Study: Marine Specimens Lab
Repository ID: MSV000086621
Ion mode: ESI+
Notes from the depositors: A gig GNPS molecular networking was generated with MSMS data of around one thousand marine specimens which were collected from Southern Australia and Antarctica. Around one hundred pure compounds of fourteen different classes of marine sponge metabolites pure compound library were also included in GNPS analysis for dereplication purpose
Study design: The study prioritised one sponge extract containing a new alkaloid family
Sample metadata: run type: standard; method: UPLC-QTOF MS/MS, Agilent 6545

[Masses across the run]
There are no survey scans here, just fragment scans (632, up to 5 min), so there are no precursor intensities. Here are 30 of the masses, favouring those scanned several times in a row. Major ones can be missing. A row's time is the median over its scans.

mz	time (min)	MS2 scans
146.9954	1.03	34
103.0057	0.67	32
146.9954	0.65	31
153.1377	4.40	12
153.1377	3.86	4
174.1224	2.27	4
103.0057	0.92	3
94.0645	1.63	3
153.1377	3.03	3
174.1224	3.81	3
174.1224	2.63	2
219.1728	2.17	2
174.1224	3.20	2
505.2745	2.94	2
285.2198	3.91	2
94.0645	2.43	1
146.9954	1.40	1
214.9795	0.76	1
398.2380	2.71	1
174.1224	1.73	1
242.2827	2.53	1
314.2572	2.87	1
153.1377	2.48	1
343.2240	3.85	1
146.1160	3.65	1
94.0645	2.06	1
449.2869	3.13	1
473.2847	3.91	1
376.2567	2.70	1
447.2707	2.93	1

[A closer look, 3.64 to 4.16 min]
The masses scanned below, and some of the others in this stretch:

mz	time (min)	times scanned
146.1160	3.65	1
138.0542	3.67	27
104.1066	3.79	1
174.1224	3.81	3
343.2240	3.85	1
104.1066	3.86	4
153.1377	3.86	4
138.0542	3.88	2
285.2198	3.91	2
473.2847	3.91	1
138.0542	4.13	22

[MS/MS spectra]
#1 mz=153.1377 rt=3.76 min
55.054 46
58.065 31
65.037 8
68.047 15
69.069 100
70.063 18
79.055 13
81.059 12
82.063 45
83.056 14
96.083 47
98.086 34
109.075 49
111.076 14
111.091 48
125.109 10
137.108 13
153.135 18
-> The ion is C9H17N2+. Estimated probability 1.00. Likely class: Azepanes.
Peak formulas, by exact mass: m/z 137.108 C8H13N2+ (CH4 lost); m/z 111.091 C6H11N2+ (C3H6 lost); m/z 109.075 C6H9N2+ (C3H8 lost); m/z 79.055 C6H7+ (C3H10N2 lost); m/z 69.069 C5H9+ (C4H8N2 lost); m/z 58.065 C3H8N+ (C6H9N lost); m/z 55.054 C4H7+ (C5H10N2 lost)

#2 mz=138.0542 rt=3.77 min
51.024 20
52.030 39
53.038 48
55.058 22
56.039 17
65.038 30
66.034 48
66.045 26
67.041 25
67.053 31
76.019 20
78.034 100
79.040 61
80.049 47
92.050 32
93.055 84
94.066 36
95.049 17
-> The ion is C7H8NO2+. Estimated probability 1.00. Likely class: Pyridines and derivatives.
Peak formulas, by exact mass: m/z 95.049 C6H7O+ (HNCO lost); m/z 94.066 C6H8N+ (CO2 lost); m/z 92.050 C6H6N+ (CH2O2 lost); m/z 80.049 C5H6N+ (C2H2O2 lost); m/z 78.034 C5H4N+ (C2H4O2 lost); m/z 67.053 C5H7+ (C2HNO2 lost); m/z 66.034 C4H4N+ (C3H4O2 lost); m/z 65.038 C5H5+ (C2H3NO2 lost); m/z 53.038 C4H5+ (C3H3NO2 lost); m/z 51.024 C4H3+ (C3H5NO2 lost)

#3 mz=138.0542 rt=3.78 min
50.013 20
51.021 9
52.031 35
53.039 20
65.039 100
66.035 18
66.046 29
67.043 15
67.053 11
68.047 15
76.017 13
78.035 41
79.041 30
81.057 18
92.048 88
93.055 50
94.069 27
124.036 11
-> The ion is C7H8NO2+. Estimated probability 1.00. Likely class: Pyridines and derivatives.
Peak formulas, by exact mass: m/z 92.048 C6H6N+ (CH2O2 lost); m/z 67.053 C5H7+ (C2HNO2 lost); m/z 66.035 C4H4N+ (C3H4O2 lost); m/z 65.039 C5H5+ (C2H3NO2 lost); m/z 53.039 C4H5+ (C3H3NO2 lost)

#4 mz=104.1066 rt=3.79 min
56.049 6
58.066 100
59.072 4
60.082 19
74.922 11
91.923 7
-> C5H14NO, seen as [M]+; assigned to Choline, C[N+](C)(C)CCO. Estimated probability 0.91. Likely class: Organonitrogen compounds.
Structure candidates for C5H14NO [M]+, most likely first: Choline, C[N+](C)(C)CCO, p=91%; none of these, p=9%
Peak formulas, by exact mass: m/z 60.082 C3H10N+ protonated trimethylamine; m/z 58.066 C3H8N+ dimethyliminium; m/z 56.049 C3H6N+

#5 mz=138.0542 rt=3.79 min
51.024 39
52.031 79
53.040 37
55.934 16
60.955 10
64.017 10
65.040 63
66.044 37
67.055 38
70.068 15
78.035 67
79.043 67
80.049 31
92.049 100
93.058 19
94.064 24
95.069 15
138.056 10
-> The ion is C7H8NO2+. Estimated probability 1.00. Likely class: Pyridines and derivatives.
Peak formulas, by exact mass: m/z 138.056 precursor; m/z 94.064 C6H8N+ (CO2 lost); m/z 92.049 C6H6N+ (CH2O2 lost); m/z 80.049 C5H6N+ (C2H2O2 lost); m/z 78.035 C5H4N+ (C2H4O2 lost); m/z 67.055 C5H7+ (C2HNO2 lost); m/z 65.040 C5H5+ (C2H3NO2 lost); m/z 64.017 C4H2N+ (C3H6O2 lost); m/z 51.024 C4H3+ (C3H5NO2 lost)

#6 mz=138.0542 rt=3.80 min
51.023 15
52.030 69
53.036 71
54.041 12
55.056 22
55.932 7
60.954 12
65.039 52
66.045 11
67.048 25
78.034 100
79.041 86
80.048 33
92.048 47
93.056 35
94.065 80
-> The ion is C7H8NO2+. Estimated probability 1.00.
Peak formulas, by exact mass: m/z 94.065 C6H8N+ (CO2 lost); m/z 80.048 C5H6N+ (C2H2O2 lost); m/z 78.034 C5H4N+ (C2H4O2 lost); m/z 65.039 C5H5+ (C2H3NO2 lost); m/z 51.023 C4H3+ (C3H5NO2 lost)

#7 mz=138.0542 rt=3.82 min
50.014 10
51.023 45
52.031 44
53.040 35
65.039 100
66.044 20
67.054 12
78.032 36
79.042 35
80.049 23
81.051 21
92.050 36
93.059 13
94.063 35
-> The ion is C7H8NO2+. Estimated probability 1.00. Likely class: Pyridines and derivatives.
Peak formulas, by exact mass: m/z 92.050 C6H6N+ (CH2O2 lost); m/z 80.049 C5H6N+ (C2H2O2 lost); m/z 78.032 C5H4N+ (C2H4O2 lost); m/z 67.054 C5H7+ (C2HNO2 lost); m/z 65.039 C5H5+ (C2H3NO2 lost); m/z 53.040 C4H5+ (C3H3NO2 lost); m/z 51.023 C4H3+ (C3H5NO2 lost)

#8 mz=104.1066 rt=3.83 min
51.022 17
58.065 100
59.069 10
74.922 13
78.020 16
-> The ion is C5H14NO+. Estimated probability 1.00.
Peak formulas, by exact mass: m/z 58.065 C3H8N+ (C2H6O lost)

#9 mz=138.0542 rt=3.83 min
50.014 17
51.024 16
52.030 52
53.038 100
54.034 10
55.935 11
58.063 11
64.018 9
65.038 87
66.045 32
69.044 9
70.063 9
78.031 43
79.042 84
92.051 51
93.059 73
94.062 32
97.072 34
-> The ion is C7H8NO2+. Estimated probability 1.00. Likely class: Pyridines and derivatives.
Peak formulas, by exact mass: m/z 92.051 C6H6N+ (CH2O2 lost); m/z 65.038 C5H5+ (C2H3NO2 lost); m/z 64.018 C4H2N+ (C3H6O2 lost); m/z 53.038 C4H5+ (C3H3NO2 lost); m/z 51.024 C4H3+ (C3H5NO2 lost)

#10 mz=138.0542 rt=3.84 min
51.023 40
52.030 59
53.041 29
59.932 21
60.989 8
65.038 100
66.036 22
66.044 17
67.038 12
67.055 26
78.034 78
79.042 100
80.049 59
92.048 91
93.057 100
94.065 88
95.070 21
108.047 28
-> The ion is C7H8NO2+. Estimated probability 1.00. Likely class: Pyridines and derivatives.
Peak formulas, by exact mass: m/z 94.065 C6H8N+ (CO2 lost); m/z 92.048 C6H6N+ (CH2O2 lost); m/z 80.049 C5H6N+ (C2H2O2 lost); m/z 78.034 C5H4N+ (C2H4O2 lost); m/z 67.055 C5H7+ (C2HNO2 lost); m/z 65.038 C5H5+ (C2H3NO2 lost); m/z 51.023 C4H3+ (C3H5NO2 lost)

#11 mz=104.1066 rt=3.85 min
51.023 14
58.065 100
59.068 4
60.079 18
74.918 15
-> The ion is C5H14NO+. Estimated probability 1.00. Likely class: Organonitrogen compounds.
Peak formulas, by exact mass: m/z 58.065 C3H8N+ (C2H6O lost)

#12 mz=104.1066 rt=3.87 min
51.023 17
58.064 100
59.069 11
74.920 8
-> The ion is C5H14NO+. Estimated probability 1.00. Likely class: Organonitrogen compounds.
Peak formulas, by exact mass: m/z 58.064 C3H8N+ (C2H6O lost)

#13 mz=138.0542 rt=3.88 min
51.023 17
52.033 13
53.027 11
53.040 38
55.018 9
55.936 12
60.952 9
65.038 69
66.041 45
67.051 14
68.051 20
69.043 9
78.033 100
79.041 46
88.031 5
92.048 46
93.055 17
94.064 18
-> The ion is C7H8NO2+. Estimated probability 1.00. Likely class: Pyridines and derivatives.
Peak formulas, by exact mass: m/z 94.064 C6H8N+ (CO2 lost); m/z 92.048 C6H6N+ (CH2O2 lost); m/z 78.033 C5H4N+ (C2H4O2 lost); m/z 68.051 C4H6N+ (C3H2O2 lost); m/z 65.038 C5H5+ (C2H3NO2 lost); m/z 55.018 C3H3O+ (C4H5NO lost); m/z 53.040 C4H5+ (C3H3NO2 lost); m/z 51.023 C4H3+ (C3H5NO2 lost)

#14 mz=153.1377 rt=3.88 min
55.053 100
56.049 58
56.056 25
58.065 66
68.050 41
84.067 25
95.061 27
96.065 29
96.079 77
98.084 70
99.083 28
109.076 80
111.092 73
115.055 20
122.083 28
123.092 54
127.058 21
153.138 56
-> The ion is C9H17N2+. Estimated probability 1.00. Likely class: Azepanes.
Peak formulas, by exact mass: m/z 153.138 precursor; m/z 123.092 C7H11N2+ (C2H6 lost); m/z 111.092 C6H11N2+ (C3H6 lost); m/z 109.076 C6H9N2+ (C3H8 lost); m/z 96.079 C6H10N+ (C3H7N lost); m/z 95.061 C5H7N2+ (C4H10 lost); m/z 68.050 C4H6N+ (C5H11N lost); m/z 58.065 C3H8N+ (C6H9N lost); m/z 56.049 C3H6N+ (C6H11N lost); m/z 55.053 C4H7+ (C5H10N2 lost)

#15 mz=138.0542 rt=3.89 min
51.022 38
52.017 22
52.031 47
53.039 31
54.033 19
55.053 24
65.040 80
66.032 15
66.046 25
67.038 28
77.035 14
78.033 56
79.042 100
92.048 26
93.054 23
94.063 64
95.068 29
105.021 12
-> The ion is C7H8NO2+. Estimated probability 1.00.
Peak formulas, by exact mass: m/z 78.033 C5H4N+ (C2H4O2 lost); m/z 66.032 C4H4N+ (C3H4O2 lost); m/z 55.053 C4H7+ (C3HNO2 lost); m/z 54.033 C3H4N+ (C4H4O2 lost); m/z 53.039 C4H5+ (C3H3NO2 lost); m/z 52.017 C3H2N+ (C4H6O2 lost); m/z 51.022 C4H3+ (C3H5NO2 lost)

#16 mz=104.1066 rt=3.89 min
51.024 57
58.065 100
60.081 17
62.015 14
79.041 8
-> The ion is C5H14NO+. Estimated probability 1.00. Likely class: Organonitrogen compounds.
Peak formulas, by exact mass: m/z 60.081 C3H10N+ (C2H4O lost); m/z 58.065 C3H8N+ (C2H6O lost)

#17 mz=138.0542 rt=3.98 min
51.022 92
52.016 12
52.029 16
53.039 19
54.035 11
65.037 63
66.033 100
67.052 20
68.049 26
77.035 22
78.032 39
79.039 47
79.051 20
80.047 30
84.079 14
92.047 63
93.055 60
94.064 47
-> The ion is C7H8NO2+. This scan alone may not settle the call.

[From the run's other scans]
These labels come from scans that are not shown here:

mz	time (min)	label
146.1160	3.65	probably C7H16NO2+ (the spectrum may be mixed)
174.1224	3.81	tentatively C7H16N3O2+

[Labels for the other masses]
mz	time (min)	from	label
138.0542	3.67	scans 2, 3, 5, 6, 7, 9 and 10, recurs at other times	C7H8NO2+ (perhaps background, or a peak's tail)
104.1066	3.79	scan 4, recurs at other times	Choline, C5H14NO [M]+ (perhaps background, or a peak's tail)
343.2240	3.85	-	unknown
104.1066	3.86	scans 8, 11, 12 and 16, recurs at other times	C5H14NO+ (perhaps background, or a peak's tail)
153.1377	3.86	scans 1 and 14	C9H17N2+
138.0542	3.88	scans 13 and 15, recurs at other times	C7H8NO2+ (perhaps background, or a peak's tail)
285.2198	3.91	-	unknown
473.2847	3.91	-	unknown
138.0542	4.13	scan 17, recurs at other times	probably C7H8NO2+ (perhaps background, or a peak's tail)